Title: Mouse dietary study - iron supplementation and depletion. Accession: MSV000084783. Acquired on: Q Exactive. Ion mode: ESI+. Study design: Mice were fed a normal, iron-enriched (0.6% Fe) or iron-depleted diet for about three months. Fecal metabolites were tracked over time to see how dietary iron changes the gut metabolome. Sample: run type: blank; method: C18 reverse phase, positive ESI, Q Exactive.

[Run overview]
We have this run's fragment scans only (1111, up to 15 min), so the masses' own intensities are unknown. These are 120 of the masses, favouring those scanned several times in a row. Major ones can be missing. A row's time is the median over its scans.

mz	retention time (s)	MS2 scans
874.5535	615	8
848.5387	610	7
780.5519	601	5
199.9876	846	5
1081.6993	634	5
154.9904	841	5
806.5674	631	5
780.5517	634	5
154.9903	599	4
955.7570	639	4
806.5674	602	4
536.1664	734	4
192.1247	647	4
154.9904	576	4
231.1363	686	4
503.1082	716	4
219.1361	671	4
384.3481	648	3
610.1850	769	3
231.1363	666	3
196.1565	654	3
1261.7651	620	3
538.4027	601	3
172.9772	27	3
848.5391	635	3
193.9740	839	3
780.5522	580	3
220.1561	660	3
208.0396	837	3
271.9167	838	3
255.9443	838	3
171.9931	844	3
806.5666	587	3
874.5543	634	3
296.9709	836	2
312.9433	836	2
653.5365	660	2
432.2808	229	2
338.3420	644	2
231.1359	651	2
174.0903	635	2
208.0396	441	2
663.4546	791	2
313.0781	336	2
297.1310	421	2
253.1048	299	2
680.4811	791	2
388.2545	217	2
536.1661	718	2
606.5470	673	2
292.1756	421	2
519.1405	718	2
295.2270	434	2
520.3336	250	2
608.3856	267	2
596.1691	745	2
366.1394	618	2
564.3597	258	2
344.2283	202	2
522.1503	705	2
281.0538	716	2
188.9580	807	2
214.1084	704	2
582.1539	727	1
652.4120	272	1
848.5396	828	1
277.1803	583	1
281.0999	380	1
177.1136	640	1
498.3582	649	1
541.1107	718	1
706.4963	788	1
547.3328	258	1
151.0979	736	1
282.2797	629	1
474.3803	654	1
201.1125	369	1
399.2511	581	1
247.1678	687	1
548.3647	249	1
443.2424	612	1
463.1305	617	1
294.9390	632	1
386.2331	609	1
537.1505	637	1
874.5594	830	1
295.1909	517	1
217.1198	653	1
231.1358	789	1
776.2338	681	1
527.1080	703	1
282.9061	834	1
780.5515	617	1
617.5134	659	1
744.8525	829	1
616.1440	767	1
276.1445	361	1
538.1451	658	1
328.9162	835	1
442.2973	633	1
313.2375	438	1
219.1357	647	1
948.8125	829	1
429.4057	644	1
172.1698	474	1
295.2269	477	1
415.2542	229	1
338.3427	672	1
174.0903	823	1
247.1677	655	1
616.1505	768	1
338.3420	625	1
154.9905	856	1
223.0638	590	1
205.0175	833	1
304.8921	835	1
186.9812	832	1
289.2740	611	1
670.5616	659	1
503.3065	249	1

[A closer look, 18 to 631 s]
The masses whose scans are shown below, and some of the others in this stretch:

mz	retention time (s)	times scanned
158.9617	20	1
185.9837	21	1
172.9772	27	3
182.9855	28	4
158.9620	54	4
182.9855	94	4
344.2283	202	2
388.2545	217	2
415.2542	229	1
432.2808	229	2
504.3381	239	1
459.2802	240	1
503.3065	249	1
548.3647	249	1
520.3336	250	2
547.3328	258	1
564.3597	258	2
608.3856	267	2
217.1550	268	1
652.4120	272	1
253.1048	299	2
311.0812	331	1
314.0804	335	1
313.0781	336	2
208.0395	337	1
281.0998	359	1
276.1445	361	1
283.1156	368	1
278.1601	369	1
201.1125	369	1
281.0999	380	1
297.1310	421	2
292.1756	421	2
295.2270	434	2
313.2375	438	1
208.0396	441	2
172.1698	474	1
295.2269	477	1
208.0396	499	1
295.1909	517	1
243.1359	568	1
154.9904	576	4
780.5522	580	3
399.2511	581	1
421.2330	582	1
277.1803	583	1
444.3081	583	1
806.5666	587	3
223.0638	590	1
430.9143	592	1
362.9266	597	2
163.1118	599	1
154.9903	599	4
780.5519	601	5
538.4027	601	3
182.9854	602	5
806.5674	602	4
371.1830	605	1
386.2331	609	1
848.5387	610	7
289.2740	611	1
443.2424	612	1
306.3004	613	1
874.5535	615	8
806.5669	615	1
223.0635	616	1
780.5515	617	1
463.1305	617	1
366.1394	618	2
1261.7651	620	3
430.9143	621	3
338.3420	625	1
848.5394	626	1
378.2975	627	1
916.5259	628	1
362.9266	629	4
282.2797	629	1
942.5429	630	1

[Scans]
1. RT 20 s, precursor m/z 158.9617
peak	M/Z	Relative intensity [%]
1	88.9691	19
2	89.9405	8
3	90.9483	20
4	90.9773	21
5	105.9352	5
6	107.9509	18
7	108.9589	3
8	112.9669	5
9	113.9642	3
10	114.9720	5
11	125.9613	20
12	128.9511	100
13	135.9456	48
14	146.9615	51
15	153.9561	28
Likely salt cluster ion. Confidence 0.80.

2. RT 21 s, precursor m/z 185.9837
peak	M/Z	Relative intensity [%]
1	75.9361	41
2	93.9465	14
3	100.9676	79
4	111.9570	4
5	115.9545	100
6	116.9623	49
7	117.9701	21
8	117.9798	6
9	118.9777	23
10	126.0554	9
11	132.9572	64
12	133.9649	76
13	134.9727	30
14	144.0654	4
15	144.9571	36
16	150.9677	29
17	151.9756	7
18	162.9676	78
Likely inorganic or metal-containing ion. Confidence 0.80.

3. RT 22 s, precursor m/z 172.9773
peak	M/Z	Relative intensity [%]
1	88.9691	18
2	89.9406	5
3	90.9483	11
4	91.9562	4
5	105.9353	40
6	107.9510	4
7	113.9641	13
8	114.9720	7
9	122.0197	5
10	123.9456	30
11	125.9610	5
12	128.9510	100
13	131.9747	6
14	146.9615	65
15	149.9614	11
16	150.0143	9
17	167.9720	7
Likely inorganic or metal-containing ion. Confidence 0.80.

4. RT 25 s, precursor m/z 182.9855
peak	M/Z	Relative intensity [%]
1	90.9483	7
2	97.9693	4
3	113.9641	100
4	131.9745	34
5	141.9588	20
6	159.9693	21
Likely inorganic or metal-containing ion. Confidence 0.80.

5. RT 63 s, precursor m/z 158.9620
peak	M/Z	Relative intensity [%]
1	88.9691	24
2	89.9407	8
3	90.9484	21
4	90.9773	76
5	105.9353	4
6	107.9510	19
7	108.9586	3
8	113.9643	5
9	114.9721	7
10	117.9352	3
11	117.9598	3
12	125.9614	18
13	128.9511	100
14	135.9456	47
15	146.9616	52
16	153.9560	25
Likely salt cluster ion. Confidence 0.80.

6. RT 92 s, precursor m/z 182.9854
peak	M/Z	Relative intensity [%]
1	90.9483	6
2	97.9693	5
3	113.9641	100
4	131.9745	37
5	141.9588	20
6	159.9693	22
Likely inorganic or metal-containing ion. Confidence 0.80.

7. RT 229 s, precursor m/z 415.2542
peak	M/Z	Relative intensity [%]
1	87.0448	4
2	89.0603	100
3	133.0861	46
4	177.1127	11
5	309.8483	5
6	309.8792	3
[M+H]+ of C18H38O10: Nonaethylene glycol, OCCOCCOCCOCCOCCOCCOCCOCCOCCO. Confidence 0.92. Class: Organooxygen compounds.
Annotated peaks: 89.0603 C4H9O2+ | 133.0861 C6H13O3+ | 177.1127 C8H17O4+
Chance of each structure for C18H38O10 [M+H]+: Nonaethylene glycol, OCCOCCOCCOCCOCCOCCOCCOCCOCCO, p=92% | other, p=8%

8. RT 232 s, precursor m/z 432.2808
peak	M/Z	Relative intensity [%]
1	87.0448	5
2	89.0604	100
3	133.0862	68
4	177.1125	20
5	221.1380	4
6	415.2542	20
Comes out with scan 7, and the two masses fit one molecule, C18H38O10, as [M+H]+ there and [M+NH4]+ here. [M+NH4]+ of C18H38O10, probably Nonaethylene glycol, OCCOCCOCCOCCOCCOCCOCCOCCOCCO. Confidence 0.88. Class: Organooxygen compounds.
Annotated peaks: 87.0448 C4H7O2+ | 89.0604 C4H9O2+ | 133.0862 C6H13O3+ | 177.1125 C8H17O4+ | 415.2542 C18H39O10+ (loss of NH3)
Chance of each structure for C18H38O10 [M+NH4]+: Nonaethylene glycol, OCCOCCOCCOCCOCCOCCOCCOCCOCCO, p=88% | other, p=12%

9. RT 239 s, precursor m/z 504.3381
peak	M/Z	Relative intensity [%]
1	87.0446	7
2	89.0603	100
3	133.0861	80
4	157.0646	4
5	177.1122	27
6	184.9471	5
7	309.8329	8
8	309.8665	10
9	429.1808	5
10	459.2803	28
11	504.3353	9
[M+NH4]+ of C22H46O11; best candidate, uncertain: CCOCCOCCOCCOCCOCCOCCOCCOCCOCCOCCO. Confidence 0.63. Class: Organooxygen compounds.
Annotated peaks: 87.0446 C4H7O2+ | 89.0603 C4H9O2+ | 133.0861 C6H13O3+ | 157.0646 C11H9O+ | 177.1122 C8H17O4+ | 459.2803 C20H43O11+ (loss of C2H7N) | 504.3353 C22H50NO11+ (precursor)
Chance of each structure for C22H46O11 [M+NH4]+: CCOCCOCCOCCOCCOCCOCCOCCOCCOCCOCCO, p=63% | OCCOCCOCCOCCOCCCCOCCOCCOCCOCCOCCO, p=3% | other, p=34%

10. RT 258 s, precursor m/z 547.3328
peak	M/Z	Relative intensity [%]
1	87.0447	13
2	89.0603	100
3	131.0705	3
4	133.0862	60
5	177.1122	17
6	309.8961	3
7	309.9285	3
[M+H]+ of C24H50O13, probably dodecaethylene glycol, OCCOCCOCCOCCOCCOCCOCCOCCOCCOCCOCCOCCO. Confidence 0.84. Class: Organooxygen compounds.
Annotated peaks: 87.0447 C4H7O2+ | 89.0603 C4H9O2+ | 133.0862 C6H13O3+ | 177.1122 C8H17O4+
Chance of each structure for C24H50O13 [M+H]+: dodecaethylene glycol, OCCOCCOCCOCCOCCOCCOCCOCCOCCOCCOCCOCCO, p=84% | other, p=16%

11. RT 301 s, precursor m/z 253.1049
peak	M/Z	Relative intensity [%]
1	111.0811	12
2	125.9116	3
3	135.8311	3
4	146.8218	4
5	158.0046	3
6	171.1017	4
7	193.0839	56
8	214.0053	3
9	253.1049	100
Tentative composition C11H18NaO5+. Confidence 0.86.
Annotated peaks: 111.0811 C7H11O+ | 171.1017 C9H15O3+ (loss of C2H3NaO2) | 193.0839 C9H14NaO3+ (loss of C2H4O2) | 253.1049 C11H18NaO5+ (precursor)

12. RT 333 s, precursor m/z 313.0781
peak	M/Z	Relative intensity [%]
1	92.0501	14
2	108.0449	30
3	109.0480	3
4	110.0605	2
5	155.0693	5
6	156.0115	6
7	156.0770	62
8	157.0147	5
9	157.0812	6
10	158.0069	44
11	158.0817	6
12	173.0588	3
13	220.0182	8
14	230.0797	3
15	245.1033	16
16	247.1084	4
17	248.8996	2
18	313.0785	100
[M+H]+ of C12H14N4O4S; best candidate, uncertain: Sulfadimethoxine, COc1cc(NS(=O)(=O)c2ccc(N)cc2)nc(OC)n1. The selected precursor is its M+2 isotope peak. Confidence 0.59.

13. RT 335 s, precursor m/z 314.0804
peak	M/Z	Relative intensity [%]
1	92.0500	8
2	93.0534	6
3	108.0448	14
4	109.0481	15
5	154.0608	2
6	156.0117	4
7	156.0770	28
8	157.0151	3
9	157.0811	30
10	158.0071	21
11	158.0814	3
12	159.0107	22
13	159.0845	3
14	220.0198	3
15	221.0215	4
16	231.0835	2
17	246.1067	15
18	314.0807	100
By mass alone: 156.0770 C6H10N3O2+, 108.0448 C6H6NO+, 92.0500 C6H6N+.

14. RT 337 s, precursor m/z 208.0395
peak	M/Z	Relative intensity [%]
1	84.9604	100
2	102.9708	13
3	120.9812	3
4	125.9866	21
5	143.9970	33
Probably not a sample metabolite as such: calcium adduct ion, CaC7H10N3O2+. Confidence 0.80.

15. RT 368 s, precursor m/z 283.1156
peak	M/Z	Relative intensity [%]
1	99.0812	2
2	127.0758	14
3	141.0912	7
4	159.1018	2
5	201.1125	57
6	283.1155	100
Tentative composition C12H20NaO6+. Confidence 0.76.
Annotated peaks: 127.0758 C7H11O2+ | 141.0912 C8H13O2+ | 201.1125 C10H17O4+ (loss of C2H3NaO2) | 283.1155 C12H20NaO6+ (precursor)
Chance of each structure for C12H20O6 [M+Na]+: COC1(C)CC(OC(C)=O)OC(C)C1OC(C)=O, p=10% | 2,2-bis(acetyloxymethyl)butyl acetate, CCC(COC(C)=O)(COC(C)=O)COC(C)=O, p=7% | other, p=83%

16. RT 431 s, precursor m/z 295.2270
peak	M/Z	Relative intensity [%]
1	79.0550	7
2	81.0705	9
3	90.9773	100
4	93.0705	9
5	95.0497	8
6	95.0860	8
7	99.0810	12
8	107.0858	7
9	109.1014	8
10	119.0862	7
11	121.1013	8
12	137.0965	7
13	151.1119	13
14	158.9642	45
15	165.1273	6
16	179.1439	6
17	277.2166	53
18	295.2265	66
Ion C18H31O3+, likely [M+H]+ of C18H30O3; structure open.

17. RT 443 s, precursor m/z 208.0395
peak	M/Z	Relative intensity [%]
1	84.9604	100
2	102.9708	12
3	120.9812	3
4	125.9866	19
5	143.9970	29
Probably not a sample metabolite as such: calcium adduct ion, CaC7H10N3O2+. Confidence 0.80.

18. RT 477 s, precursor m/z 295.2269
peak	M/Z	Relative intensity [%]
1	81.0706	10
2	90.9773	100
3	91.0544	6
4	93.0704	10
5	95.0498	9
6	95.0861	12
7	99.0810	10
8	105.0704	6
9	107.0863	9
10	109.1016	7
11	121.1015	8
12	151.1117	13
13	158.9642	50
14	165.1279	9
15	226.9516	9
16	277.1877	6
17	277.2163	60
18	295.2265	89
Ion C18H31O3+, likely [M+H]+ of C18H30O3; structure open.

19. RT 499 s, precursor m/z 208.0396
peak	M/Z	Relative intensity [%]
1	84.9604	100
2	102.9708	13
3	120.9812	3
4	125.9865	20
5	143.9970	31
Probably not a sample metabolite as such: calcium adduct ion, CaC7H10N3O2+. Confidence 0.80.

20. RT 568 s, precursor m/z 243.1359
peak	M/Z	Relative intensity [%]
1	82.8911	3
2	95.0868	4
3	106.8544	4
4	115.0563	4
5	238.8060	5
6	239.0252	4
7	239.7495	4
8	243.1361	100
Tentative composition C14H20NaO2+. A better scan would help confirm this.

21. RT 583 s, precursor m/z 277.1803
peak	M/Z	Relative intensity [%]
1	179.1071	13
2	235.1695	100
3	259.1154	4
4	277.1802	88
Ion C17H25O3+, likely [M+H]+ of C17H24O3; structure open. Confidence 0.74.
Annotated peaks: 179.1071 C11H15O2+ (loss of C6H10O) | 235.1695 C15H23O2+ (loss of C2H2O) | 277.1802 C17H25O3+ (precursor)
Chance of each structure for C17H24O3 [M+H]+: (3,6-ditert-butyl-2-formylphenyl) acetate, CC(=O)Oc1c(C(C)(C)C)ccc(C(C)(C)C)c1C=O, p=9% | (2,6-ditert-butyl-4-formylphenyl) acetate, CC(=O)Oc1c(C(C)(C)C)cc(C=O)cc1C(C)(C)C, p=4% | CC(=O)OC=C1C=C(C(C)(C)C)C(=O)C(C(C)(C)C)=C1, p=3% | other, p=84%

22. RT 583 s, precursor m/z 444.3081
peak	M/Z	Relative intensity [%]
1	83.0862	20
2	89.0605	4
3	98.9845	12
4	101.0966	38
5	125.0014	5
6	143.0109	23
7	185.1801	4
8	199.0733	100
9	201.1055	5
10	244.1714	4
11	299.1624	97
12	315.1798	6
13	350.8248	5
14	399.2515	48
Ion C20H47NO7P+, likely [M+NH4]+ of C20H43O7P; structure open. Confidence 0.84.
Annotated peaks: 83.0862 C6H11+ | 89.0605 C4H9O2+ | 98.9845 H4O4P+ | 101.0966 C6H13O+ | 143.0109 C2H8O5P+ | 199.0733 C6H16O5P+ | 244.1714 C16H22NO+ | 299.1624 C12H28O6P+ | 399.2515 C18H40O7P+ (loss of C2H7N)
Chance of each structure for C20H43O7P [M+NH4]+: CCCCCCOCCOP(=O)(OCCOCCCC)OCCOCCCC (in silico), p=10% | other, p=90%

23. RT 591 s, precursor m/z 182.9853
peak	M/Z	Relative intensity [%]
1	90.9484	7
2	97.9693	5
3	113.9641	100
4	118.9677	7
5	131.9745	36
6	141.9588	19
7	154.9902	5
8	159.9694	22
Likely inorganic or metal-containing ion. Confidence 0.80.

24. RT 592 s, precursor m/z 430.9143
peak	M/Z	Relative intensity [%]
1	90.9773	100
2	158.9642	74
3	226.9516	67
Likely salt cluster ion. Confidence 0.84.

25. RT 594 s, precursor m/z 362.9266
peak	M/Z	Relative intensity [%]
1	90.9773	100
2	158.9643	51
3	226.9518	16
Likely salt cluster ion. Confidence 0.94.

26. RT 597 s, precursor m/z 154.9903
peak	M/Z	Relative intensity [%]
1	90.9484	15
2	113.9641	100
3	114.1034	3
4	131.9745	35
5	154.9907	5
Likely inorganic or metal-containing ion. Confidence 0.80.

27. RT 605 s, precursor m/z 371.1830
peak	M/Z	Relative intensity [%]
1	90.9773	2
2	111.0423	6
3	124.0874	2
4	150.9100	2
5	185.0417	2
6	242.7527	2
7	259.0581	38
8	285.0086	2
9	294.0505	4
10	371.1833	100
Ion C20H28NaO5+, likely [M+Na]+ of C20H28O5; structure open. Confidence 0.73.
Annotated peaks: 111.0423 C4H8NaO2+ | 259.0581 C12H12NaO5+ | 371.1833 C20H28NaO5+ (precursor)

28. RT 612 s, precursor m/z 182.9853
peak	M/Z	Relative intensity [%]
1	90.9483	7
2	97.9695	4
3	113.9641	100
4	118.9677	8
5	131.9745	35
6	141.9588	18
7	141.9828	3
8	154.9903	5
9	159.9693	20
Likely inorganic or metal-containing ion. Confidence 0.80.

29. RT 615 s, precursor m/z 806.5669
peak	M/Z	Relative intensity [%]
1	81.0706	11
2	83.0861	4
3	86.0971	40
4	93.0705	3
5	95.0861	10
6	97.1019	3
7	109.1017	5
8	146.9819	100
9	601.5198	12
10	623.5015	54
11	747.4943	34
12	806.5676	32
Tentative composition C44H82NNaO8P+. Confidence 0.88.
Annotated peaks: 81.0706 C6H9+ | 83.0861 C6H11+ | 86.0971 C5H12N+ | 95.0861 C7H11+ | 109.1017 C8H13+ | 146.9819 C2H5NaO4P+ | 747.4943 C41H73NaO8P+ (loss of C3H9N) | 806.5676 C44H82NNaO8P+ (precursor)

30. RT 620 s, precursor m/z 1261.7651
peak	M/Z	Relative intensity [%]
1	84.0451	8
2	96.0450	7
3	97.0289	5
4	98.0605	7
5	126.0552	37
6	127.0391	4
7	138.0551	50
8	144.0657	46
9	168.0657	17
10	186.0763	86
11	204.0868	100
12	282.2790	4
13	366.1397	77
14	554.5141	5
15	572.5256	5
Tentative composition C60H113N2O25+. Another ion of the same compound would help confirm this. Confidence 0.73.
Annotated peaks: 84.0451 C4H6NO+ | 96.0450 C5H6NO+ | 97.0289 C5H5O2+ | 98.0605 C5H8NO+ | 126.0552 C6H8NO2+ | 127.0391 C6H7O3+ | 138.0551 C7H8NO2+ | 144.0657 C6H10NO3+ | 168.0657 C8H10NO3+ | 186.0763 C8H12NO4+ | 204.0868 C8H14NO5+ | 366.1397 C14H24NO10+

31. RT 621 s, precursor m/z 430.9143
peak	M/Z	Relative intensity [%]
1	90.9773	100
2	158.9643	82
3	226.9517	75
Likely salt cluster ion. Confidence 0.84.

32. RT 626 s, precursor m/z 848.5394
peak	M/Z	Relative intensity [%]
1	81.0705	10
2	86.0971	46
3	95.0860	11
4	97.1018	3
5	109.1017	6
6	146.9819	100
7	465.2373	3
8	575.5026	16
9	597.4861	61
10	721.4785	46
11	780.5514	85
By mass alone: 109.1017 C8H13+, 95.0860 C7H11+, 86.0971 C5H12N+, 81.0705 C6H9+.

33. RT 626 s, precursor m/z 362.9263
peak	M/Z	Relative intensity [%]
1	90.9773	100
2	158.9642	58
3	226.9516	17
Likely salt cluster ion. Confidence 0.94.

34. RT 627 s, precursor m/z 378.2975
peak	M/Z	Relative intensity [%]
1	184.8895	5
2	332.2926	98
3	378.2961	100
Candidate ion formulas, none certain: C18H40N3O5+ 0.33. Losses from the precursor: CH2O2 to 332.2926.

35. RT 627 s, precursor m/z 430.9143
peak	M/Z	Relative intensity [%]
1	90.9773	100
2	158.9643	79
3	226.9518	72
Likely salt cluster ion. Confidence 0.84.

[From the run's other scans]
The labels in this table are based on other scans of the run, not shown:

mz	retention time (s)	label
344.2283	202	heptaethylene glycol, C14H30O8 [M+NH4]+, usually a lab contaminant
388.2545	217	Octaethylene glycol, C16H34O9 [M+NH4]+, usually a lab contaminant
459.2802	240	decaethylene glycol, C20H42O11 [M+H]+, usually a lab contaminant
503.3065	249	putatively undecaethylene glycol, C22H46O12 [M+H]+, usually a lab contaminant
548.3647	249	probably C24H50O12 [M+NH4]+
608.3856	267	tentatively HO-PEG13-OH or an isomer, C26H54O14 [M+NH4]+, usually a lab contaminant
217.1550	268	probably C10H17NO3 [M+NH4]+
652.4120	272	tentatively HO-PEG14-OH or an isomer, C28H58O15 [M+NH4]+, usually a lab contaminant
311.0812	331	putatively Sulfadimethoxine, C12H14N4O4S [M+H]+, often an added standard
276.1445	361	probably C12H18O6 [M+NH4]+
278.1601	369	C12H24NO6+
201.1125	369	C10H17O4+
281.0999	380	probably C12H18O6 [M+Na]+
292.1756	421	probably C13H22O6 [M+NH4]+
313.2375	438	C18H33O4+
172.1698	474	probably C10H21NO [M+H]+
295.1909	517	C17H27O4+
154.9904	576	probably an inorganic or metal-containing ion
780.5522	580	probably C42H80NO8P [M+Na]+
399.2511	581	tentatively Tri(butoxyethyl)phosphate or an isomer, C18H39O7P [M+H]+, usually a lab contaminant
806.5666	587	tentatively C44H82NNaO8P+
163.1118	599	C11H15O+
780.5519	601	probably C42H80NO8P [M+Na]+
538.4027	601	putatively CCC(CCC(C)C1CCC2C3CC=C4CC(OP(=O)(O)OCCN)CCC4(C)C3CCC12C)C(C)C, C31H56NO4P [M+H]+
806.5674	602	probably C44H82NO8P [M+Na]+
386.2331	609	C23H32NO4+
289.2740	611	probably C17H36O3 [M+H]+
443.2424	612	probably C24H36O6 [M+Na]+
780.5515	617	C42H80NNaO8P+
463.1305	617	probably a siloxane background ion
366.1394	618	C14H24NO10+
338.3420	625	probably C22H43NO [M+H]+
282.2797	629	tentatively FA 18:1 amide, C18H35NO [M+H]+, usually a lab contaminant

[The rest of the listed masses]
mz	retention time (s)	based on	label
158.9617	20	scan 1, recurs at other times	probably a salt cluster ion (perhaps background, or a peak's tail)
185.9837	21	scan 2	probably an inorganic or metal-containing ion
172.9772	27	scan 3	probably an inorganic or metal-containing ion
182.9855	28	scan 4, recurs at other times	probably an inorganic or metal-containing ion (perhaps background, or a peak's tail)
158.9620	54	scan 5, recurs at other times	probably a salt cluster ion (perhaps background, or a peak's tail)
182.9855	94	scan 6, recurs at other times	probably an inorganic or metal-containing ion (perhaps background, or a peak's tail)
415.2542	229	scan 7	Nonaethylene glycol, C18H38O10 [M+H]+, usually a lab contaminant
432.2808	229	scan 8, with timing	probably [M+NH4]+ of the molecule that gives 415.2542 (Nonaethylene glycol), usually a lab contaminant
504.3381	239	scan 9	tentatively CCOCCOCCOCCOCCOCCOCCOCCOCCOCCOCCO, C22H46O11 [M+NH4]+, usually a lab contaminant
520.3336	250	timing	probably [M+NH4]+ of the molecule that gives 503.3065 (putatively undecaethylene glycol), usually a lab contaminant
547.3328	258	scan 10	likely dodecaethylene glycol, C24H50O13 [M+H]+, usually a lab contaminant
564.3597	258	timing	probably [M+NH4]+ of the molecule that gives 547.3328 (likely dodecaethylene glycol), usually a lab contaminant
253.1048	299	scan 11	tentatively C11H18NaO5+
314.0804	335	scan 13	unlabelled
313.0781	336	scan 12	perhaps an isotope peak of C12H15N4O4S+
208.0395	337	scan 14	probably a calcium adduct ion
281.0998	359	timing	probably [M+Na]+ of the molecule that gives 276.1445 (C12H18O6)
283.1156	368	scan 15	tentatively C12H20NaO6+
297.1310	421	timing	probably [M+Na]+ of the molecule that gives 292.1756 (C13H22O6)
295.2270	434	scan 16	probably C18H30O3 [M+H]+
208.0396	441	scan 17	probably a calcium adduct ion
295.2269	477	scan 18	probably C18H30O3 [M+H]+
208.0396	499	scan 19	probably a calcium adduct ion
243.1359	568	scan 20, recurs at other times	tentatively C14H20NaO2+ (perhaps background, or a peak's tail)
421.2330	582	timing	probably [M+Na]+ of the molecule that gives 399.2511 (tentatively Tri(butoxyethyl)phosphate or an isomer), usually a lab contaminant
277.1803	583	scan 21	probably C17H24O3 [M+H]+
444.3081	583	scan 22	probably C20H43O7P [M+NH4]+
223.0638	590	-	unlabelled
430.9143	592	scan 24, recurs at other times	probably a salt cluster ion (perhaps background, or a peak's tail)
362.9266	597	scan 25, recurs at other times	probably a salt cluster ion (perhaps background, or a peak's tail)
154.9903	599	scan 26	probably an inorganic or metal-containing ion
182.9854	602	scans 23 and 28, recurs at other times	probably an inorganic or metal-containing ion (perhaps background, or a peak's tail)
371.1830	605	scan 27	probably C20H28O5 [M+Na]+
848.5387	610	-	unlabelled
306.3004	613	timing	probably [M+NH4]+ of the molecule that gives 289.2740 (C17H36O3)
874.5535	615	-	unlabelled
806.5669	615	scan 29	tentatively C44H82NNaO8P+
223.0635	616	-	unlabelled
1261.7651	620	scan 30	tentatively C60H113N2O25+
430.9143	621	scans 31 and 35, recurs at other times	probably a salt cluster ion (perhaps background, or a peak's tail)
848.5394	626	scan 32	unlabelled
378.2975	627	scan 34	unlabelled
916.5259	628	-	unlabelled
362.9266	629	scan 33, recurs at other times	probably a salt cluster ion (perhaps background, or a peak's tail)
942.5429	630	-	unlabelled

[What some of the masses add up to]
- At 229 s, 2 masses probably come from one molecule, Nonaethylene glycol (C18H38O10), usually a lab contaminant: 415.2542 [M+H]+ and 432.2808 [M+NH4]+.
- At 249 s, 2 masses probably come from one molecule, putatively undecaethylene glycol (C22H46O12), usually a lab contaminant: 503.3065 [M+H]+ and 520.3336 [M+NH4]+.
- At 258 s, 2 masses probably come from one molecule, likely dodecaethylene glycol (C24H50O13), usually a lab contaminant: 547.3328 [M+H]+ and 564.3597 [M+NH4]+.
- At 361 s, 2 masses probably come from one molecule, C12H18O6: 276.1445 [M+NH4]+ and 281.0998 [M+Na]+.
- At 421 s, 2 masses probably come from one molecule, C13H22O6: 292.1756 [M+NH4]+ and 297.1310 [M+Na]+.
- At 581 s, 2 masses probably come from one molecule, tentatively Tri(butoxyethyl)phosphate or an isomer (C18H39O7P), usually a lab contaminant: 399.2511 [M+H]+ and 421.2330 [M+Na]+.
- At 611 s, 2 masses probably come from one molecule, C17H36O3: 289.2740 [M+H]+ and 306.3004 [M+NH4]+.